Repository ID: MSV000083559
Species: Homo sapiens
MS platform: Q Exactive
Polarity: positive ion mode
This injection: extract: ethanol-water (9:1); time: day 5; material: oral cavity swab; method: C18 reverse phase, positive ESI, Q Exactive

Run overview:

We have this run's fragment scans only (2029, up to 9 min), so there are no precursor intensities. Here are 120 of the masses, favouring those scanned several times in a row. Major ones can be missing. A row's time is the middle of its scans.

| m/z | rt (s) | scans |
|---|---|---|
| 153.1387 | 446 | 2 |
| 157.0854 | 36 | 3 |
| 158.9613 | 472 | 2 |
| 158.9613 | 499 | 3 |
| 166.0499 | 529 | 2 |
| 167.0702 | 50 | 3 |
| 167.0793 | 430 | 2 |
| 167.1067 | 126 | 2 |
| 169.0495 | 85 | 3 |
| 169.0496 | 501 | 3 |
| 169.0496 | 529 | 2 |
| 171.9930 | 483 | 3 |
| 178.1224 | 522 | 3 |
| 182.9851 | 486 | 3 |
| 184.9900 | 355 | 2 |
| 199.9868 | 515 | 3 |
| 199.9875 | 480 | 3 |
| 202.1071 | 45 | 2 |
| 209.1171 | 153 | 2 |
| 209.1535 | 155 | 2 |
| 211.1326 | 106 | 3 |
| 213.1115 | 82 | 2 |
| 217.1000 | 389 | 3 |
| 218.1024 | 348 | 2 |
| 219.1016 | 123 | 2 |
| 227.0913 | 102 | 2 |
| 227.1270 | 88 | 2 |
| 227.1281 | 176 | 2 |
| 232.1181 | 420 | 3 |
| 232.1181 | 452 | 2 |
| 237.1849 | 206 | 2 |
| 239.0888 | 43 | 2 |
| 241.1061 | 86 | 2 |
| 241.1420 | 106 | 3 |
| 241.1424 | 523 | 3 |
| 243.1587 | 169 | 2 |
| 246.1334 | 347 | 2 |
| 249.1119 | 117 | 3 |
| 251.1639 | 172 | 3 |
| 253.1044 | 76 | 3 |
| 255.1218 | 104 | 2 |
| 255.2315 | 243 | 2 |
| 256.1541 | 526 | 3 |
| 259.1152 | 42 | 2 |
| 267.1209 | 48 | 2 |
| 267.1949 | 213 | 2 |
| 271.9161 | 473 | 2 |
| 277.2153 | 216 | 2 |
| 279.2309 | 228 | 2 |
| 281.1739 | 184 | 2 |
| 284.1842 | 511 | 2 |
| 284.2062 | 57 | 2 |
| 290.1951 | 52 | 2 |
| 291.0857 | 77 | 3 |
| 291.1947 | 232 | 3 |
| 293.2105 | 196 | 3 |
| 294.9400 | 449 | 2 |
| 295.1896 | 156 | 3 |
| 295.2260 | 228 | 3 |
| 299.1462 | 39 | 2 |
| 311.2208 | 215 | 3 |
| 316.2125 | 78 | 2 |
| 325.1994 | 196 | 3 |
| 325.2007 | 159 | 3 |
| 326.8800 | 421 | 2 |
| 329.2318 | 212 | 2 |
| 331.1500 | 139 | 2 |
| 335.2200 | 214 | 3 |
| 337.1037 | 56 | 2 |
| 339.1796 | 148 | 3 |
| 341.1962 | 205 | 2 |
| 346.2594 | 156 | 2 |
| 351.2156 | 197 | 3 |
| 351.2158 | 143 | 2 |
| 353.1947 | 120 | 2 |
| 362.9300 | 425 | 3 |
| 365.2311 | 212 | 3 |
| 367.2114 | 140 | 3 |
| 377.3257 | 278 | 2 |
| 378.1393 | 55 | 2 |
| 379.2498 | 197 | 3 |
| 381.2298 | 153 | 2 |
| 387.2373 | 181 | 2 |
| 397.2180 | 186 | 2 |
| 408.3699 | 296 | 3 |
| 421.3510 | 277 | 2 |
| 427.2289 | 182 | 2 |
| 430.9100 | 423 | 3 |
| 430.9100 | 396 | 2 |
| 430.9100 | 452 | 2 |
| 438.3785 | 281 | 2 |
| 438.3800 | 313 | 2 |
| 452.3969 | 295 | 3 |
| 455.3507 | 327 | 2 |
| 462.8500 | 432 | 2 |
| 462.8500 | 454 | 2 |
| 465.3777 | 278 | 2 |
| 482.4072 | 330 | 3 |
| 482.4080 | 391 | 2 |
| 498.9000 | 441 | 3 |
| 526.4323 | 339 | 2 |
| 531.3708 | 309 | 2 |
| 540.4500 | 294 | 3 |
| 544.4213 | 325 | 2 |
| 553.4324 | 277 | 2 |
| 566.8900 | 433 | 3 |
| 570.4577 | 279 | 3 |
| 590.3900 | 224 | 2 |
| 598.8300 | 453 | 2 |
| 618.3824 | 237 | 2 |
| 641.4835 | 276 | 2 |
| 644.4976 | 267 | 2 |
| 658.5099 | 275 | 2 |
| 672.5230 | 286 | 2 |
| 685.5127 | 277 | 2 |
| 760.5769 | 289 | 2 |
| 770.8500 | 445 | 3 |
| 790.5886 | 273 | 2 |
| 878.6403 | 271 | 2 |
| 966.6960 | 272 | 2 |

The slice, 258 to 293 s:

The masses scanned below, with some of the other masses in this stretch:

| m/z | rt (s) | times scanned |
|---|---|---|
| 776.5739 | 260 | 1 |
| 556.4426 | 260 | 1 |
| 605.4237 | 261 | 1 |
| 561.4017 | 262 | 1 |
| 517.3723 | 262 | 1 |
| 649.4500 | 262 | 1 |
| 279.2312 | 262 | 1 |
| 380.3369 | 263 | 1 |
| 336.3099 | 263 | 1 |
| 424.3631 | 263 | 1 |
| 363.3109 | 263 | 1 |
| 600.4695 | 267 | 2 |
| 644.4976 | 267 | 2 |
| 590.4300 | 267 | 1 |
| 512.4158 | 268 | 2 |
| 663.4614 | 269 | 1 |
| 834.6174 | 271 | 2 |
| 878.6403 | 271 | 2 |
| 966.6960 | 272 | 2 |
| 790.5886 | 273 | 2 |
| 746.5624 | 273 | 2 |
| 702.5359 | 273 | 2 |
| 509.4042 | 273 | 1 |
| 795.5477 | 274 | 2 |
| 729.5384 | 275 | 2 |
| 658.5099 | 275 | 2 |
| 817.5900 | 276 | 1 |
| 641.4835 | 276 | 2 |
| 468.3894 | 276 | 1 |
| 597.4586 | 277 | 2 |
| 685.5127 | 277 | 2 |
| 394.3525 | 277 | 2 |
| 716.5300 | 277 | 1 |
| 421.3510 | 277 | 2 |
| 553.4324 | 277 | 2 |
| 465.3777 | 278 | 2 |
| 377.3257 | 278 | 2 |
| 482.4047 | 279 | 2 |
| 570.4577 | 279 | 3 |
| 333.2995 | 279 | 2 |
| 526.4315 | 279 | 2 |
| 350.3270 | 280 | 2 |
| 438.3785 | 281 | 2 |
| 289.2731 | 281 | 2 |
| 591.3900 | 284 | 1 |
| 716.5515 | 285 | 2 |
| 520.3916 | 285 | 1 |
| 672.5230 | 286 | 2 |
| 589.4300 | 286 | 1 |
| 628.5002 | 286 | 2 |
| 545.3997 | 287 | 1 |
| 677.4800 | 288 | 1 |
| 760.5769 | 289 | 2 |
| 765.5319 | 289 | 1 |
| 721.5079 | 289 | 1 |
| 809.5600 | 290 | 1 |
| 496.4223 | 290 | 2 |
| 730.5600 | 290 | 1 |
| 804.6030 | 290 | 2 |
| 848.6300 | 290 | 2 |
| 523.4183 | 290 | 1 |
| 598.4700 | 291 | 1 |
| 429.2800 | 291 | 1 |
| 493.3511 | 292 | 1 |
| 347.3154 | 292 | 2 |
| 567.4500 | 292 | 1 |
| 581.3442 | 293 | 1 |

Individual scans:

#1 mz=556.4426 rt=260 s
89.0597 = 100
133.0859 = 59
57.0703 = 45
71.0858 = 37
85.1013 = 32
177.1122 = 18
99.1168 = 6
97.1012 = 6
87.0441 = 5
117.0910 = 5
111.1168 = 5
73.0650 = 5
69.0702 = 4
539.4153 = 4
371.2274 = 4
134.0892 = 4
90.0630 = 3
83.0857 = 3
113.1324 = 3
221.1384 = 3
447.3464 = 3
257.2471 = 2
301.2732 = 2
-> [M+NH4]+ of C28H58O9; probably Octaethylene glycol monododecyl ether, CCCCCCCCCCCCOCCOCCOCCOCCOCCOCCOCCOCCO or a near isomer. Likely class: Organooxygen compounds.
Peaks: 57.0703: C4H9+; 69.0702: C5H9+; 71.0858: C5H11+; 73.0650: C4H9O+; 85.1013: C6H13+; 87.0441: C4H7O2+; 89.0597: C4H9O2+; 97.1012: C7H13+; 99.1168: C7H15+; 111.1168: C8H15+; 117.0910: C6H13O2+; 133.0859: C6H13O3+; 177.1122: C8H17O4+; 371.2274: C16H35O9+; 539.4153: C28H59O9+

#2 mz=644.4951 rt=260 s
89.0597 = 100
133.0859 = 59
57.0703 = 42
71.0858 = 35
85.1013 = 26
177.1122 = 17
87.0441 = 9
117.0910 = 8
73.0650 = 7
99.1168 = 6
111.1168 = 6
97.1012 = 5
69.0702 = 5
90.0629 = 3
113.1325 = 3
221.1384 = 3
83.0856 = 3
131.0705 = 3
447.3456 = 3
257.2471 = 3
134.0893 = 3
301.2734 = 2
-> [M+NH4]+ of C32H66O11; a weak lead is CCCCCCCCCCCCOCCOCCOCCOCCOCCOCCOCCOCCOCCOCCO or something close to it. Likely class: Organooxygen compounds.
Peaks: 57.0703: C4H9+; 69.0702: C5H9+; 71.0858: C5H11+; 73.0650: C4H9O+; 85.1013: C6H13+; 87.0441: C4H7O2+; 89.0597: C4H9O2+; 97.1012: C7H13+; 99.1168: C7H15+; 111.1168: C8H15+; 117.0910: C6H13O2+; 133.0859: C6H13O3+; 177.1122: C8H17O4+

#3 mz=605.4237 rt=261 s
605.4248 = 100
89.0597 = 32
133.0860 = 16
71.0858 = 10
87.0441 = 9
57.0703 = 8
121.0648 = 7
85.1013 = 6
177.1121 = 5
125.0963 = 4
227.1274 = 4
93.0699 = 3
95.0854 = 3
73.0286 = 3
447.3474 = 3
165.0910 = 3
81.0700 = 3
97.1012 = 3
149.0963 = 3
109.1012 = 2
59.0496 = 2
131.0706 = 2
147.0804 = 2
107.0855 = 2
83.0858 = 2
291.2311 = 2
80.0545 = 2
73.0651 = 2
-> Tentative composition C30H62NaO10+. Another ion of the same compound would help confirm this.
Peaks: 57.0703: C4H9+; 59.0496: C3H7O+; 71.0858: C5H11+; 73.0286: C3H5O2+; 73.0651: C4H9O+; 81.0700: C6H9+; 83.0858: C6H11+; 85.1013: C6H13+; 87.0441: C4H7O2+; 89.0597: C4H9O2+; 93.0699: C7H9+; 95.0854: C7H11+; 97.1012: C7H13+; 107.0855: C8H11+; 109.1012: C8H13+; 121.0648: C8H9O+; 131.0706: C6H11O3+; 133.0860: C6H13O3+; 147.0804: C10H11O+; 149.0963: C10H13O+; 165.0910: C10H13O2+; 177.1121: C8H17O4+; 227.1274: C12H19O4+; 447.3474: C28H47O4+; 605.4248: precursor

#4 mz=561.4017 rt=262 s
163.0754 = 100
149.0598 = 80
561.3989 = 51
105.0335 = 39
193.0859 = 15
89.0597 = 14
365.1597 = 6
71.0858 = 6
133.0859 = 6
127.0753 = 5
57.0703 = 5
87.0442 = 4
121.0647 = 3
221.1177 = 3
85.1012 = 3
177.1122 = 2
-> Elutes with scan 1, and the two masses fit one molecule, C28H58O9, as [M+NH4]+ there and [M+Na]+ here. Going by this scan only: Low-mass fragments fit 89.0597 C4H9O2+, 71.0858 C5H11+, 57.0703 C4H9+. Ranked ion formulas (unconfirmed): C30H57O9+ 0.19.

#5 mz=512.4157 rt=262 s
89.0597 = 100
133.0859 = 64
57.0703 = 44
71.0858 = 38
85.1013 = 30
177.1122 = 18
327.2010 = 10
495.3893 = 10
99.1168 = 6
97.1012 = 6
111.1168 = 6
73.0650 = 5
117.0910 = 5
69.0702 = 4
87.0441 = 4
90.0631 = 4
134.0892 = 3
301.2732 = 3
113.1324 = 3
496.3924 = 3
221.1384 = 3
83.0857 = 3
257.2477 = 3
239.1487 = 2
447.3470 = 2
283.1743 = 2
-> [M+NH4]+ of C26H54O8; a weak lead is Dodecylheptaglycol, CCCCCCCCCCCCOCCOCCOCCOCCOCCOCCOCCO or something close to it. Likely class: Organooxygen compounds.
Peaks: 57.0703: C4H9+; 69.0702: C5H9+; 71.0858: C5H11+; 73.0650: C4H9O+; 85.1013: C6H13+; 87.0441: C4H7O2+; 89.0597: C4H9O2+; 97.1012: C7H13+; 99.1168: C7H15+; 111.1168: C8H15+; 117.0910: C6H13O2+; 133.0859: C6H13O3+; 177.1122: C8H17O4+; 327.2010: C14H31O8+; 495.3893: C26H55O8+

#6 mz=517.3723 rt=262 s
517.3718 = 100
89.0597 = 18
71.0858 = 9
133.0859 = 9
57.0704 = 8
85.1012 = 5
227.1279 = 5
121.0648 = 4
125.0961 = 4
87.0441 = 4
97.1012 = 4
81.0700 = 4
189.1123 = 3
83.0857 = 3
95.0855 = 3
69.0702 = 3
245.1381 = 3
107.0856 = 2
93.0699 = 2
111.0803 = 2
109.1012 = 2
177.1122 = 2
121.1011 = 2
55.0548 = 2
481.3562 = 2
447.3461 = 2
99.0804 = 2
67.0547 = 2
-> Tentative composition C28H53O8+.
Peaks: 55.0548: C4H7+; 57.0704: C4H9+; 67.0547: C5H7+; 69.0702: C5H9+; 71.0858: C5H11+; 81.0700: C6H9+; 83.0857: C6H11+; 85.1012: C6H13+; 87.0441: C4H7O2+; 93.0699: C7H9+; 95.0855: C7H11+; 97.1012: C7H13+; 99.0804: C6H11O+; 107.0856: C8H11+; 109.1012: C8H13+; 111.0803: C7H11O+; 121.0648: C8H9O+; 189.1123: C9H17O4+; 227.1279: C12H19O4+; 245.1381: C12H21O5+; 517.3718: precursor

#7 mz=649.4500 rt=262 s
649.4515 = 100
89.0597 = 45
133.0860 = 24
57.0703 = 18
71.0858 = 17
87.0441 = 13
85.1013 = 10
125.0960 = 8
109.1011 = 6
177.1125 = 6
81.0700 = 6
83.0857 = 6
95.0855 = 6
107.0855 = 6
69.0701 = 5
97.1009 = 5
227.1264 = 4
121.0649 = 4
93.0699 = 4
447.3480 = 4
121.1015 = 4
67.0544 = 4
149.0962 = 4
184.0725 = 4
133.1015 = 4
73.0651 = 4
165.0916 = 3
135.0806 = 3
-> Comes out with scan 2, and the two masses fit one molecule, C32H66O11, as [M+NH4]+ there and [M+Na]+ here. Without that clue: Low-mass fragments fit 133.1015 C10H13+, 109.1011 C8H13+, 107.0855 C8H11+, 97.1009 C7H13+, 95.0855 C7H11+, 93.0699 C7H9+, 89.0597 C4H9O2+, 87.0441 C4H7O2+, 85.1013 C6H13+, 83.0857 C6H11+, 81.0700 C6H9+, 71.0858 C5H11+, 69.0701 C5H9+, 67.0544 C5H7+, 57.0703 C4H9+. Ranked ion formulas (unconfirmed): C34H65O11+ 0.11.

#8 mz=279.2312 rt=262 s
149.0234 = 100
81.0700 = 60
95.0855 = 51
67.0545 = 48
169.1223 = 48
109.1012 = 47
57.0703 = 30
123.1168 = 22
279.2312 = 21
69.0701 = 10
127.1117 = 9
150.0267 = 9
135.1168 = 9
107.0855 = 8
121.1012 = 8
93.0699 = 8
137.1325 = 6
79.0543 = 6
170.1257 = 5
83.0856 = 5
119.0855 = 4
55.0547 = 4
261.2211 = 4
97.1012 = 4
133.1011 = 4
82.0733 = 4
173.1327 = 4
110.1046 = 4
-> Ion formula C18H31O2+; adduct and structure open. Likely class: Fatty Acyls.
Peaks: 55.0547: C4H7+; 57.0703: C4H9+; 67.0545: C5H7+; 69.0701: C5H9+; 79.0543: C6H7+; 81.0700: C6H9+; 83.0856: C6H11+; 93.0699: C7H9+; 95.0855: C7H11+; 107.0855: C8H11+; 109.1012: C8H13+; 119.0855: C9H11+; 123.1168: C9H15+; 127.1117: C8H15O+; 135.1168: C10H15+; 137.1325: C10H17+; 169.1223: C10H17O2+; 279.2312: precursor

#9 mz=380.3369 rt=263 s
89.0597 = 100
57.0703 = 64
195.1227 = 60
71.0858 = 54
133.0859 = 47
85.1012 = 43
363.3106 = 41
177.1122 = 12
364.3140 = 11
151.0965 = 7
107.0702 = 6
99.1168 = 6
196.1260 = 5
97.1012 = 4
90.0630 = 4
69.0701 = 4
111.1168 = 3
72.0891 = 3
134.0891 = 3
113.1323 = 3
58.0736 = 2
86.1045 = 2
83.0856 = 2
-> [M+NH4]+ of C20H42O5; probably 3,6,9,12-Tetraoxatetracosan-1-ol, CCCCCCCCCCCCOCCOCCOCCOCCO or a near isomer. Likely class: Organooxygen compounds.
Peaks: 57.0703: C4H9+; 71.0858: C5H11+; 85.1012: C6H13+; 97.1012: C7H13+; 99.1168: C7H15+; 107.0702: C4H11O3+; 151.0965: C6H15O4+; 195.1227: C8H19O5+; 363.3106: C20H43O5+

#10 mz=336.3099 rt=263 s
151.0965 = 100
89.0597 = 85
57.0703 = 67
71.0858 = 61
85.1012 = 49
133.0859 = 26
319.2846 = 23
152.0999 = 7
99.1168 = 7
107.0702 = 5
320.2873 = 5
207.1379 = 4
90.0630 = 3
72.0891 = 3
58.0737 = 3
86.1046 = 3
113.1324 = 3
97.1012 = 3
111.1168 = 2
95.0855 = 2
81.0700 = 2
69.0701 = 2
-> [M+NH4]+ of C18H38O4; probably Triethylene Glycol Monododecyl Ether, CCCCCCCCCCCCOCCOCCOCCO or a near isomer. Likely class: Organooxygen compounds.
Peaks: 57.0703: C4H9+; 71.0858: C5H11+; 85.1012: C6H13+; 99.1168: C7H15+; 107.0702: C4H11O3+; 151.0965: C6H15O4+; 319.2846: C18H39O4+

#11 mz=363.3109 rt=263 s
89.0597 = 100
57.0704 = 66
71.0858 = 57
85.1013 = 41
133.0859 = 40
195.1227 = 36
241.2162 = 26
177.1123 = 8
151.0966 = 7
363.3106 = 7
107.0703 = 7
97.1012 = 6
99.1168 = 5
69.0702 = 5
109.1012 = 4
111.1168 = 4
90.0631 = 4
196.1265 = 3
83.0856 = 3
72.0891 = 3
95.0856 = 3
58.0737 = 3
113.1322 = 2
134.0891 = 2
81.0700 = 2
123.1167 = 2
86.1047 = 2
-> Elutes with scan 9, and the two masses fit one molecule, C20H42O5, as [M+NH4]+ there and [M+H]+ here. Putatively 3,6,9,12-Tetraoxatetracosan-1-ol (C20H42O5, [M+H]+): O(CCOCCCCCCCCCCCC)CCOCCOCCO Branching and double-bond position are not determined by this spectrum.
Peaks: 57.0704: C4H9+; 69.0702: C5H9+; 71.0858: C5H11+; 83.0856: C6H11+; 85.1013: C6H13+; 97.1012: C7H13+; 99.1168: C7H15+; 107.0703: C4H11O3+; 111.1168: C8H15+; 113.1322: C8H17+; 151.0966: C6H15O4+; 195.1227: C8H19O5+; 363.3106: precursor

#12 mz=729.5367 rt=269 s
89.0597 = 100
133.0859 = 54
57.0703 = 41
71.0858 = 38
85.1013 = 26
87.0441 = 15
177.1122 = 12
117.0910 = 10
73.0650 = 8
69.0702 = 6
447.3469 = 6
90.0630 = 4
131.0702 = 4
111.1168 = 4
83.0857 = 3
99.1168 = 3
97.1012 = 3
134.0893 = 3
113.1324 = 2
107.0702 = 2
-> Tentative composition C37H77O13+.
Peaks: 57.0703: C4H9+; 69.0702: C5H9+; 71.0858: C5H11+; 73.0650: C4H9O+; 85.1013: C6H13+; 87.0441: C4H7O2+; 89.0597: C4H9O2+; 117.0910: C6H13O2+; 133.0859: C6H13O3+; 177.1122: C8H17O4+
Possible structures for C37H76O13 [M+H]+ (probability): CCCCCCCCCCCCCOCCOCCOCCOCCOCCOCCOCCOCCOCCOCCOCCOCCO 0.26; CCCCCCC(CCCCC)COCCOCCOCCOCCOCCOCCOCCOCCOCCOCCOCCOCCO 0.03; other 0.71

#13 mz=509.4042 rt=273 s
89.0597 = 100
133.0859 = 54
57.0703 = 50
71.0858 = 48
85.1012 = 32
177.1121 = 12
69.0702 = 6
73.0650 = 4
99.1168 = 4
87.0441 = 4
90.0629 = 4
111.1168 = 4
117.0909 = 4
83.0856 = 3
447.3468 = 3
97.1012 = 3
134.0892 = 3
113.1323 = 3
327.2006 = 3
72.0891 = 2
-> Ion C27H57O8+, likely [M+H]+ of C27H56O8; structure open. Likely class: Organooxygen compounds.
Peaks: 57.0703: C4H9+; 69.0702: C5H9+; 71.0858: C5H11+; 73.0650: C4H9O+; 85.1012: C6H13+; 87.0441: C4H7O2+; 99.1168: C7H15+

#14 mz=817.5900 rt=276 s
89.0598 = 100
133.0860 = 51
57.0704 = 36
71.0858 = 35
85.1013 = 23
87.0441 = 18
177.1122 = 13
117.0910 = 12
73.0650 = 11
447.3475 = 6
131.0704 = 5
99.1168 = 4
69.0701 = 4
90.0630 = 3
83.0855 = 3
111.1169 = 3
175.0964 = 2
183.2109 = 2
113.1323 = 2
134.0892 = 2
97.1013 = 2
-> Ion C41H85O15+, likely [M+H]+ of C41H84O15; structure open. Likely class: Organooxygen compounds.
Peaks: 57.0704: C4H9+; 71.0858: C5H11+; 73.0650: C4H9O+; 85.1013: C6H13+; 87.0441: C4H7O2+; 89.0598: C4H9O2+; 117.0910: C6H13O2+; 131.0704: C6H11O3+; 133.0860: C6H13O3+; 177.1122: C8H17O4+; 447.3475: C28H47O4+

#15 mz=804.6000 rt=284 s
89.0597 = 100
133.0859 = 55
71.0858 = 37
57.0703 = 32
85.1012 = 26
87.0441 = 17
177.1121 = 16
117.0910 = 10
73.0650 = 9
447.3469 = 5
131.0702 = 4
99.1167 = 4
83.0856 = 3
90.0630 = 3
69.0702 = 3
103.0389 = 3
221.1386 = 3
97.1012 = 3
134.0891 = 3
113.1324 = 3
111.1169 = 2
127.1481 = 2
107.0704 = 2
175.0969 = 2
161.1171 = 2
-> [M+NH4]+ of C40H82O14; a weak lead is CCCCCCCCCCCCCCOCCOCCOCCOCCOCCOCCOCCOCCOCCOCCOCCOCCOCCO or something close to it. Likely class: Organooxygen compounds.
Peaks: 57.0703: C4H9+; 71.0858: C5H11+; 73.0650: C4H9O+; 85.1012: C6H13+; 87.0441: C4H7O2+; 89.0597: C4H9O2+; 117.0910: C6H13O2+; 133.0859: C6H13O3+; 177.1121: C8H17O4+

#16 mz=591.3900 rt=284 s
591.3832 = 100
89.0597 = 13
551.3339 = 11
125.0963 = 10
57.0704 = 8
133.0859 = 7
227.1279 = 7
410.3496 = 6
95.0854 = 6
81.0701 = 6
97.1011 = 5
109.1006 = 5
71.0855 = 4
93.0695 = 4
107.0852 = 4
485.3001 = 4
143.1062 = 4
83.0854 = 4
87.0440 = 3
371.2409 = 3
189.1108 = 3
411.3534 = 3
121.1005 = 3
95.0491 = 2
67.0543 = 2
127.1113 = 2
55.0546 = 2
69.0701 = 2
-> Tentative composition C29H60KO9+. Another ion of the same compound would help confirm this.
Peaks: 55.0546: C4H7+; 57.0704: C4H9+; 67.0543: C5H7+; 69.0701: C5H9+; 71.0855: C5H11+; 81.0701: C6H9+; 83.0854: C6H11+; 87.0440: C4H7O2+; 89.0597: C4H9O2+; 93.0695: C7H9+; 95.0491: C6H7O+; 95.0854: C7H11+; 97.1011: C7H13+; 107.0852: C8H11+; 109.1006: C8H13+; 127.1113: C8H15O+; 133.0859: C6H13O3+; 143.1062: C8H15O2+; 189.1108: C9H17O4+; 227.1279: C12H19O4+; 591.3832: precursor

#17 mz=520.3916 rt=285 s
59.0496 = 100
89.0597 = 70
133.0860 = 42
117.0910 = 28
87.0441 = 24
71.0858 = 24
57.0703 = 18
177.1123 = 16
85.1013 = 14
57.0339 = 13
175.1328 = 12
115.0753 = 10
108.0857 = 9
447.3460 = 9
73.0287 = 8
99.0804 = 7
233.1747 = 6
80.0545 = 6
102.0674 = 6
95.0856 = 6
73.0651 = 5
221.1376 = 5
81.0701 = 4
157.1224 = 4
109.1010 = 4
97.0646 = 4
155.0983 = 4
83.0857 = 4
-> Low-mass fragments fit 95.0856 C7H11+, 89.0597 C4H9O2+, 87.0441 C4H7O2+, 85.1013 C6H13+, 73.0287 C3H5O2+, 71.0858 C5H11+, 59.0496 C3H7O+, 57.0703 C4H9+, 57.0339 C3H5O+.

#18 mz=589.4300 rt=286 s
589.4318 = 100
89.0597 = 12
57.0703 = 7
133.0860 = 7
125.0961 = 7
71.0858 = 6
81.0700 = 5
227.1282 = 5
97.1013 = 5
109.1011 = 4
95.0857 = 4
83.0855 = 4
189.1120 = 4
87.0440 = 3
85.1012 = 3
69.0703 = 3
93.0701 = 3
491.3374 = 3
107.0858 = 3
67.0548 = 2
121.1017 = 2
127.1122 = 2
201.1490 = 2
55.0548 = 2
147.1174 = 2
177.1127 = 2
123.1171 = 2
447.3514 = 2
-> Ion C30H62NaO9+, likely [M+Na]+ of C30H62O9; structure open. Another ion of the same compound would help confirm this.
Peaks: 55.0548: C4H7+; 57.0703: C4H9+; 67.0548: C5H7+; 69.0703: C5H9+; 71.0858: C5H11+; 81.0700: C6H9+; 83.0855: C6H11+; 85.1012: C6H13+; 87.0440: C4H7O2+; 89.0597: C4H9O2+; 93.0701: C7H9+; 95.0857: C7H11+; 97.1013: C7H13+; 107.0858: C8H11+; 109.1011: C8H13+; 123.1171: C9H15+; 127.1122: C8H15O+; 133.0860: C6H13O3+; 147.1174: C11H15+; 177.1127: C8H17O4+; 189.1120: C9H17O4+; 201.1490: C11H21O3+; 227.1282: C12H19O4+; 589.4318: precursor

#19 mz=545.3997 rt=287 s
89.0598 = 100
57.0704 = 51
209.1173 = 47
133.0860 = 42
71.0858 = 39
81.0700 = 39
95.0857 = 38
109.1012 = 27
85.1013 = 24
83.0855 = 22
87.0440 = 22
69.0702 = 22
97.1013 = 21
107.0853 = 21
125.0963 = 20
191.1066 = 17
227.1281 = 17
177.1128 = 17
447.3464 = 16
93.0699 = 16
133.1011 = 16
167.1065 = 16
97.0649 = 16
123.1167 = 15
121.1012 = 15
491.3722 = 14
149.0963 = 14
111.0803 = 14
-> Low-mass fragments fit 133.1011 C10H13+, 123.1167 C9H15+, 109.1012 C8H13+, 107.0853 C8H11+, 97.1013 C7H13+, 95.0857 C7H11+, 93.0699 C7H9+, 89.0598 C4H9O2+, 87.0440 C4H7O2+, 85.1013 C6H13+, 83.0855 C6H11+, 81.0700 C6H9+, 71.0858 C5H11+, 69.0702 C5H9+, 57.0704 C4H9+.

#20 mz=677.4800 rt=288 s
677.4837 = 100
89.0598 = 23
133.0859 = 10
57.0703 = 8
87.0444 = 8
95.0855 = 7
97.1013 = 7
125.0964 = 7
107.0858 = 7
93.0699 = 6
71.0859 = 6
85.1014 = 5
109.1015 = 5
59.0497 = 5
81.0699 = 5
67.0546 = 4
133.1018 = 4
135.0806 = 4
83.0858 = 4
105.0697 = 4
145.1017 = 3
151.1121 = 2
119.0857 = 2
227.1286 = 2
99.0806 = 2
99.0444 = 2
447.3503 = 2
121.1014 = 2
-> Ion C34H70NaO11+, likely [M+Na]+ of C34H70O11; structure open. Another ion of the same compound would help confirm this.
Peaks: 57.0703: C4H9+; 59.0497: C3H7O+; 67.0546: C5H7+; 71.0859: C5H11+; 81.0699: C6H9+; 83.0858: C6H11+; 85.1014: C6H13+; 87.0444: C4H7O2+; 89.0598: C4H9O2+; 93.0699: C7H9+; 95.0855: C7H11+; 97.1013: C7H13+; 99.0444: C5H7O2+; 99.0806: C6H11O+; 105.0697: C8H9+; 107.0858: C8H11+; 109.1015: C8H13+; 119.0857: C9H11+; 133.0859: C6H13O3+; 133.1018: C10H13+; 145.1017: C11H13+; 151.1121: C10H15O+; 227.1286: C12H19O4+; 677.4837: precursor

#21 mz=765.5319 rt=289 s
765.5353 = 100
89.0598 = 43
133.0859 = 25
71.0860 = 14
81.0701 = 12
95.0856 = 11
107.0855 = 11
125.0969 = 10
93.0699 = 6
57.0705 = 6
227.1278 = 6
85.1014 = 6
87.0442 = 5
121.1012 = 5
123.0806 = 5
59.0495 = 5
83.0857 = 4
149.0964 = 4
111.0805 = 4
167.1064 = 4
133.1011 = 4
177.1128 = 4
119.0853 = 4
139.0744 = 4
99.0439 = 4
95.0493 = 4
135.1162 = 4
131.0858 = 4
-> Ion C38H78NaO13+, likely [M+Na]+ of C38H78O13; structure open. Another ion of the same compound would help confirm this.
Peaks: 57.0705: C4H9+; 59.0495: C3H7O+; 71.0860: C5H11+; 81.0701: C6H9+; 83.0857: C6H11+; 85.1014: C6H13+; 87.0442: C4H7O2+; 89.0598: C4H9O2+; 93.0699: C7H9+; 95.0493: C6H7O+; 95.0856: C7H11+; 99.0439: C5H7O2+; 107.0855: C8H11+; 111.0805: C7H11O+; 119.0853: C9H11+; 131.0858: C10H11+; 133.0859: C6H13O3+; 133.1011: C10H13+; 135.1162: C10H15+; 139.0744: C8H11O2+; 149.0964: C10H13O+; 167.1064: C10H15O2+; 177.1128: C8H17O4+; 227.1278: C12H19O4+; 765.5353: precursor

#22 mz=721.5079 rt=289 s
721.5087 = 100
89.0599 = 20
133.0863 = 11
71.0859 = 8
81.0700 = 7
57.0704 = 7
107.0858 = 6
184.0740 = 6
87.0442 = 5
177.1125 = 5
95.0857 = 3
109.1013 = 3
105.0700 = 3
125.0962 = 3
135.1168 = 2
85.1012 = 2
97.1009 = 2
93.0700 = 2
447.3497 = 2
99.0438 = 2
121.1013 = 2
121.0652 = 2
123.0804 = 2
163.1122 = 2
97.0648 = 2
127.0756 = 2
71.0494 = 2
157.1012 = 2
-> Low-mass fragments fit 163.1122 C11H15O+, 157.1012 C12H13+, 135.1168 C10H15+, 133.0863 C6H13O3+, 109.1013 C8H13+, 107.0858 C8H11+, 105.0700 C8H9+, 97.1009 C7H13+, 95.0857 C7H11+, 93.0700 C7H9+, 89.0599 C4H9O2+, 87.0442 C4H7O2+, 85.1012 C6H13+, 81.0700 C6H9+, 71.0859 C5H11+, 57.0704 C4H9+. Ranked ion formulas (unconfirmed): C38H73O12+ 0.24.

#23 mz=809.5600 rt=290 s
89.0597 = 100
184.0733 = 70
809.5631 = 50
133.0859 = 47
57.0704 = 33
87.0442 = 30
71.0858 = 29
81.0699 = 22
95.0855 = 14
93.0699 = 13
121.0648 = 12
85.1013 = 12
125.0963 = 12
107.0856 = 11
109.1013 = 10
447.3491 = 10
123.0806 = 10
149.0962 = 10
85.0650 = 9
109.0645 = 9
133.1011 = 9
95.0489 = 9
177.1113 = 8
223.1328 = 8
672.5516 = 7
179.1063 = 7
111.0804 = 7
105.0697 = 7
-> Comes out with scan 15, and the two masses fit one molecule, C40H82O14, as [M+NH4]+ there and [M+Na]+ here. Going by this scan only: Low-mass fragments fit 133.1011 C10H13+, 109.1013 C8H13+, 107.0856 C8H11+, 105.0697 C8H9+, 95.0855 C7H11+, 93.0699 C7H9+, 89.0597 C4H9O2+, 87.0442 C4H7O2+, 85.1013 C6H13+, 81.0699 C6H9+, 71.0858 C5H11+, 57.0704 C4H9+.

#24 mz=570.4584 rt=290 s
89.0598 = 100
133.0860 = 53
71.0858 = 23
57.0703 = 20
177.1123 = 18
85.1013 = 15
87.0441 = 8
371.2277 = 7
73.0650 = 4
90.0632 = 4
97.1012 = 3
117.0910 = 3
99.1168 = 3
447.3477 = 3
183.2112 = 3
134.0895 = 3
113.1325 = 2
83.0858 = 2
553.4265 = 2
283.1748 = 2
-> [M+NH4]+ of C29H60O9; a weak lead is CCCCCCCCCCCCCOCCOCCOCCOCCOCCOCCOCCOCCO or something close to it. Likely class: Organooxygen compounds.
Peaks: 57.0703: C4H9+; 71.0858: C5H11+; 85.1013: C6H13+; 87.0441: C4H7O2+; 89.0598: C4H9O2+; 133.0860: C6H13O3+; 177.1123: C8H17O4+; 371.2277: C16H35O9+

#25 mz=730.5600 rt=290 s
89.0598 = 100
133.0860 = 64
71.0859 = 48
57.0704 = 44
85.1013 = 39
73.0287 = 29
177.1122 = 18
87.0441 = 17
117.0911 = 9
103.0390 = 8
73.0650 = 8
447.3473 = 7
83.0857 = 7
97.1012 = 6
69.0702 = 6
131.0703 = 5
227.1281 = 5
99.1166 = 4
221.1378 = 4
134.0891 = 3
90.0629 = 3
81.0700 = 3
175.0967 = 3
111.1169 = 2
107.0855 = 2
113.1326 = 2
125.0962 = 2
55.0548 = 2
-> Low-mass fragments fit 103.0390 C4H7O3+, 97.1012 C7H13+, 89.0598 C4H9O2+, 87.0441 C4H7O2+, 85.1013 C6H13+, 83.0857 C6H11+, 73.0287 C3H5O2+, 71.0859 C5H11+, 69.0702 C5H9+, 57.0704 C4H9+.

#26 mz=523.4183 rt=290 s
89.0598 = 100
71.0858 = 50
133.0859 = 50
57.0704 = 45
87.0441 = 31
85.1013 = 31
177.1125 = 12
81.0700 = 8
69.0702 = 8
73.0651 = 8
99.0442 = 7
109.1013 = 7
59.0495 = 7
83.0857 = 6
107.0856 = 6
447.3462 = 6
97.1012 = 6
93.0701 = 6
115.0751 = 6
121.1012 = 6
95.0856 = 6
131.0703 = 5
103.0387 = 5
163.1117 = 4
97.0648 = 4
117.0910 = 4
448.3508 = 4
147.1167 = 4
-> Ion C28H59O8+, likely [M+H]+ of C28H58O8; structure open. Likely class: Organooxygen compounds.
Peaks: 57.0704: C4H9+; 59.0495: C3H7O+; 69.0702: C5H9+; 71.0858: C5H11+; 73.0651: C4H9O+; 81.0700: C6H9+; 83.0857: C6H11+; 85.1013: C6H13+; 87.0441: C4H7O2+; 93.0701: C7H9+; 95.0856: C7H11+; 97.0648: C6H9O+; 97.1012: C7H13+; 99.0442: C5H7O2+; 103.0387: C4H7O3+; 107.0856: C8H11+; 109.1013: C8H13+; 115.0751: C6H11O2+; 131.0703: C6H11O3+; 163.1117: C11H15O+
Possible structures for C28H58O8 [M+H]+ (probability): CCCCCCCCCCCCCCOCCOCCOCCOCCOCCOCCOCCO 0.48; CCCCCCCCCCCC(C)COCCOCCOCCOCCOCCOCCOCCO (in silico) 0.03; other 0.49

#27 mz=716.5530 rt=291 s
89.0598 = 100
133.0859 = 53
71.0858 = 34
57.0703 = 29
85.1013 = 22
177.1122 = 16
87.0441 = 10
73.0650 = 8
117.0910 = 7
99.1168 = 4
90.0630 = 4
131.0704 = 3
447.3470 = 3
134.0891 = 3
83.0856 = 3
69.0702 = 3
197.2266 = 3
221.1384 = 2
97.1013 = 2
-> [M+NH4]+ of C36H74O12; a weak lead is CCCCCCCCCCCCCCOCCOCCOCCOCCOCCOCCOCCOCCOCCOCCOCCO or something close to it. Likely class: Organooxygen compounds.
Peaks: 57.0703: C4H9+; 71.0858: C5H11+; 73.0650: C4H9O+; 85.1013: C6H13+; 87.0441: C4H7O2+; 89.0598: C4H9O2+; 117.0910: C6H13O2+; 133.0859: C6H13O3+; 177.1122: C8H17O4+

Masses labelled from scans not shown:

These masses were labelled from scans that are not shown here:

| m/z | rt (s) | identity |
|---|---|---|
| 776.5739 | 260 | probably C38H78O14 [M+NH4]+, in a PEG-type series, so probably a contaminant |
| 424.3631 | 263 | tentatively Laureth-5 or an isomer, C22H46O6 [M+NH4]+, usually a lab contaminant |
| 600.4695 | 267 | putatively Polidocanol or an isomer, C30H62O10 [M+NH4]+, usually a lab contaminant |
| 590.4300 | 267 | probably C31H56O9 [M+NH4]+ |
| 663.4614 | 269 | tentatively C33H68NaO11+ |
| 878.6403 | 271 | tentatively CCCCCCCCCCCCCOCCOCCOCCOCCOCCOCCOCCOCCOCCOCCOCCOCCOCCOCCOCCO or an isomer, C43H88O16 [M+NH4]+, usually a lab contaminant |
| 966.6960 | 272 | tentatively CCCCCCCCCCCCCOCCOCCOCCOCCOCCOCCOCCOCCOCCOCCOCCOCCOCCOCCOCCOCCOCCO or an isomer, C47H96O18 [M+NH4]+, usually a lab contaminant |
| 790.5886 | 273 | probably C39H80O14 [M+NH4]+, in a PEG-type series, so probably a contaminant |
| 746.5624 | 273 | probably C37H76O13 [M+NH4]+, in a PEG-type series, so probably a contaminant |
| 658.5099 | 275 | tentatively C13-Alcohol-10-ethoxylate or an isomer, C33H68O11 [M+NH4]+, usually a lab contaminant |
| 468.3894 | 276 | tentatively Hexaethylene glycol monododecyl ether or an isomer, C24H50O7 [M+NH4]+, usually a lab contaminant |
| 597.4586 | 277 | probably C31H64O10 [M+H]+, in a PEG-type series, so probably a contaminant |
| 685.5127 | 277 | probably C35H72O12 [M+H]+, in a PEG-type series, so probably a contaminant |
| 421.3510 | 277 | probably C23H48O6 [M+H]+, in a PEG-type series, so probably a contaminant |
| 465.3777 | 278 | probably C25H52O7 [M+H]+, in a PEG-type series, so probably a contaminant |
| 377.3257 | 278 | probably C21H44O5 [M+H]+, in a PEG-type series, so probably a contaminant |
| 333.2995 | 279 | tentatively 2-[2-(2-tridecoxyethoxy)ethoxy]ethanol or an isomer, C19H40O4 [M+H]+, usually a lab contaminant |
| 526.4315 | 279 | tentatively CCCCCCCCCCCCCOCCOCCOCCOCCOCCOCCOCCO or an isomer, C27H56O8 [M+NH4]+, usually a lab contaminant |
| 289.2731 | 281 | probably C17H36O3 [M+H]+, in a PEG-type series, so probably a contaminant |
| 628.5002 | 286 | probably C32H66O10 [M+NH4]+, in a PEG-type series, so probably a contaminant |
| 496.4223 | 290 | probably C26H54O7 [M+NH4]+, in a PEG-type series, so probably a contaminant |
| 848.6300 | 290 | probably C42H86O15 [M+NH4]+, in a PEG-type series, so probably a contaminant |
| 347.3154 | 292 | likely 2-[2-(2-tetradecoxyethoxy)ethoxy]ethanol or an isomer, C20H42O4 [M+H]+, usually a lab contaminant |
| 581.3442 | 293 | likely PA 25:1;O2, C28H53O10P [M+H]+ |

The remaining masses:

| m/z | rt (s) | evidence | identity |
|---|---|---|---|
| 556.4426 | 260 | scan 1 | likely Octaethylene glycol monododecyl ether or an isomer, C28H58O9 [M+NH4]+, usually a lab contaminant |
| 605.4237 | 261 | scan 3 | tentatively C30H62NaO10+ |
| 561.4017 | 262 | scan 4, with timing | probably [M+Na]+ of the molecule that gives 556.4426 (likely Octaethylene glycol monododecyl ether or an isomer), usually a lab contaminant |
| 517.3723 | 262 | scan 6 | tentatively C28H53O8+ |
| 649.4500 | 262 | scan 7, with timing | probably [M+Na]+ of the molecule that gives 644.4976 (tentatively CCCCCCCCCCCCOCCOCCOCCOCCOCCOCCOCCOCCOCCOCCO or an isomer), usually a lab contaminant |
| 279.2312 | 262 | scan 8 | C18H31O2+ |
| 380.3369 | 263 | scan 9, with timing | probably [M+NH4]+ of the molecule that gives 363.3109 (putatively 3,6,9,12-Tetraoxatetracosan-1-ol or an isomer), usually a lab contaminant |
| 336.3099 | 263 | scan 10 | likely Triethylene Glycol Monododecyl Ether or an isomer, C18H38O4 [M+NH4]+, usually a lab contaminant |
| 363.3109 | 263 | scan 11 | putatively 3,6,9,12-Tetraoxatetracosan-1-ol or an isomer, C20H42O5 [M+H]+, usually a lab contaminant |
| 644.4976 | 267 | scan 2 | tentatively CCCCCCCCCCCCOCCOCCOCCOCCOCCOCCOCCOCCOCCOCCO or an isomer, C32H66O11 [M+NH4]+, usually a lab contaminant |
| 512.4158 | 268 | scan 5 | tentatively Dodecylheptaglycol or an isomer, C26H54O8 [M+NH4]+, usually a lab contaminant |
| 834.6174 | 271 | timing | probably [M+NH4]+ of the molecule that gives 817.5900 (C41H84O15), in a PEG-type series, so probably a contaminant |
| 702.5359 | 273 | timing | probably [M+NH4]+ of the molecule that gives 685.5127 (C35H72O12), in a PEG-type series, so probably a contaminant |
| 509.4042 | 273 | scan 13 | probably C27H56O8 [M+H]+, in a PEG-type series, so probably a contaminant |
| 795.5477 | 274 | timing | probably [M+Na]+ of the molecule that gives 790.5886 (C39H80O14), in a PEG-type series, so probably a contaminant |
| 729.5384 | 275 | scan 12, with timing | probably [M+H]+ of the molecule that gives 746.5624 (C37H76O13), in a PEG-type series, so probably a contaminant |
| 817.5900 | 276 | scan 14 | probably C41H84O15 [M+H]+, in a PEG-type series, so probably a contaminant |
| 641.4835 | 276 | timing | probably [M+H]+ of the molecule that gives 658.5099 (tentatively C13-Alcohol-10-ethoxylate or an isomer), usually a lab contaminant |
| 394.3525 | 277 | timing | probably [M+NH4]+ of the molecule that gives 377.3257 (C21H44O5), in a PEG-type series, so probably a contaminant |
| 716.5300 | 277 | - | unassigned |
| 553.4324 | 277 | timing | probably [M+H]+ of the molecule that gives 570.4577 (tentatively CCCCCCCCCCCCCOCCOCCOCCOCCOCCOCCOCCOCCO or an isomer), usually a lab contaminant |
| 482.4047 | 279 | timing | probably [M+NH4]+ of the molecule that gives 465.3777 (C25H52O7), in a PEG-type series, so probably a contaminant |
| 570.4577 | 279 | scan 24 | tentatively CCCCCCCCCCCCCOCCOCCOCCOCCOCCOCCOCCOCCO or an isomer, C29H60O9 [M+NH4]+, usually a lab contaminant |
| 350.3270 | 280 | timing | probably [M+NH4]+ of the molecule that gives 333.2995 (tentatively 2-[2-(2-tridecoxyethoxy)ethoxy]ethanol or an isomer), usually a lab contaminant |
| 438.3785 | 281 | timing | probably [M+NH4]+ of the molecule that gives 421.3510 (C23H48O6), in a PEG-type series, so probably a contaminant |
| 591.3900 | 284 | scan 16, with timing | probably [M+K]+ of the molecule that gives 570.4577 (tentatively CCCCCCCCCCCCCOCCOCCOCCOCCOCCOCCOCCOCCO or an isomer), usually a lab contaminant |
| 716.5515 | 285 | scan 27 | tentatively CCCCCCCCCCCCCCOCCOCCOCCOCCOCCOCCOCCOCCOCCOCCOCCO or an isomer, C36H74O12 [M+NH4]+, usually a lab contaminant |
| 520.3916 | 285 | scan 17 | unassigned |
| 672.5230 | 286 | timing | probably [M+NH4]+ of the molecule that gives 677.4800 (C34H70O11) |
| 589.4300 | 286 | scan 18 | probably C30H62O9 [M+Na]+ |
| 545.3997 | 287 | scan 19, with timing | probably [M+Na]+ of the molecule that gives 523.4183 (C28H58O8) |
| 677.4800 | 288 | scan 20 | probably C34H70O11 [M+Na]+ |
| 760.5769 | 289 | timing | probably [M+NH4]+ of the molecule that gives 765.5319 (C38H78O13) |
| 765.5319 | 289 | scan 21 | probably C38H78O13 [M+Na]+ |
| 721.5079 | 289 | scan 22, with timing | probably [M+Na]+ of the molecule that gives 716.5515 (C36H74O12), usually a lab contaminant |
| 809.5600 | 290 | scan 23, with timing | probably [M+Na]+ of the molecule that gives 804.6030 (C40H82O14), usually a lab contaminant |
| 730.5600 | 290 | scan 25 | unassigned |
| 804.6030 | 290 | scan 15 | tentatively CCCCCCCCCCCCCCOCCOCCOCCOCCOCCOCCOCCOCCOCCOCCOCCOCCOCCO or an isomer, C40H82O14 [M+NH4]+, usually a lab contaminant |
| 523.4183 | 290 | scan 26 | probably C28H58O8 [M+H]+ |
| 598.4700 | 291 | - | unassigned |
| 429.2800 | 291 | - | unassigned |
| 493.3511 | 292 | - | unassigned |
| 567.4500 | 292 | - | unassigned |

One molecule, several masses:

- At 260 s, 2 masses probably come from one molecule, likely Octaethylene glycol monododecyl ether or an isomer (C28H58O9), usually a lab contaminant: 556.4426 [M+NH4]+ and 561.4017 [M+Na]+.
- At 263 s, 2 masses probably come from one molecule, putatively 3,6,9,12-Tetraoxatetracosan-1-ol or an isomer (C20H42O5), usually a lab contaminant: 363.3109 [M+H]+ and 380.3369 [M+NH4]+.
- At 267 s, 2 masses probably come from one molecule, tentatively CCCCCCCCCCCCOCCOCCOCCOCCOCCOCCOCCOCCOCCOCCO or an isomer (C32H66O11), usually a lab contaminant: 644.4976 [M+NH4]+ and 649.4500 [M+Na]+.
- At 273 s, 2 masses probably come from one molecule, C39H80O14, in a PEG-type series, so probably a contaminant: 790.5886 [M+NH4]+ and 795.5477 [M+Na]+.
- At 273 s, 2 masses probably come from one molecule, C37H76O13, in a PEG-type series, so probably a contaminant: 746.5624 [M+NH4]+ and 729.5384 [M+H]+.
- At 275 s, 2 masses probably come from one molecule, tentatively C13-Alcohol-10-ethoxylate or an isomer (C33H68O11), usually a lab contaminant: 658.5099 [M+NH4]+ and 641.4835 [M+H]+.
- At 276 s, 2 masses probably come from one molecule, C41H84O15, in a PEG-type series, so probably a contaminant: 817.5900 [M+H]+ and 834.6174 [M+NH4]+.
- At 277 s, 2 masses probably come from one molecule, C35H72O12, in a PEG-type series, so probably a contaminant: 685.5127 [M+H]+ and 702.5359 [M+NH4]+.
- At 277 s, 2 masses probably come from one molecule, C23H48O6, in a PEG-type series, so probably a contaminant: 421.3510 [M+H]+ and 438.3785 [M+NH4]+.
- At 278 s, 2 masses probably come from one molecule, C25H52O7, in a PEG-type series, so probably a contaminant: 465.3777 [M+H]+ and 482.4047 [M+NH4]+.
- At 278 s, 2 masses probably come from one molecule, C21H44O5, in a PEG-type series, so probably a contaminant: 377.3257 [M+H]+ and 394.3525 [M+NH4]+.
- At 279 s, 3 masses probably come from one molecule, tentatively CCCCCCCCCCCCCOCCOCCOCCOCCOCCOCCOCCOCCO or an isomer (C29H60O9), usually a lab contaminant: 570.4577 [M+NH4]+, 553.4324 [M+H]+ and 591.3900 [M+K]+.
- At 279 s, 2 masses probably come from one molecule, tentatively 2-[2-(2-tridecoxyethoxy)ethoxy]ethanol or an isomer (C19H40O4), usually a lab contaminant: 333.2995 [M+H]+ and 350.3270 [M+NH4]+.
- At 285 s, 2 masses probably come from one molecule, tentatively CCCCCCCCCCCCCCOCCOCCOCCOCCOCCOCCOCCOCCOCCOCCOCCO or an isomer (C36H74O12), usually a lab contaminant: 716.5515 [M+NH4]+ and 721.5079 [M+Na]+.
- At 288 s, 2 masses probably come from one molecule, C34H70O11: 677.4800 [M+Na]+ and 672.5230 [M+NH4]+.
- At 289 s, 2 masses probably come from one molecule, C38H78O13: 765.5319 [M+Na]+ and 760.5769 [M+NH4]+.
- At 290 s, 2 masses probably come from one molecule, tentatively CCCCCCCCCCCCCCOCCOCCOCCOCCOCCOCCOCCOCCOCCOCCOCCOCCOCCO or an isomer (C40H82O14), usually a lab contaminant: 804.6030 [M+NH4]+ and 809.5600 [M+Na]+.
- At 290 s, 2 masses probably come from one molecule, C28H58O8: 523.4183 [M+H]+ and 545.3997 [M+Na]+.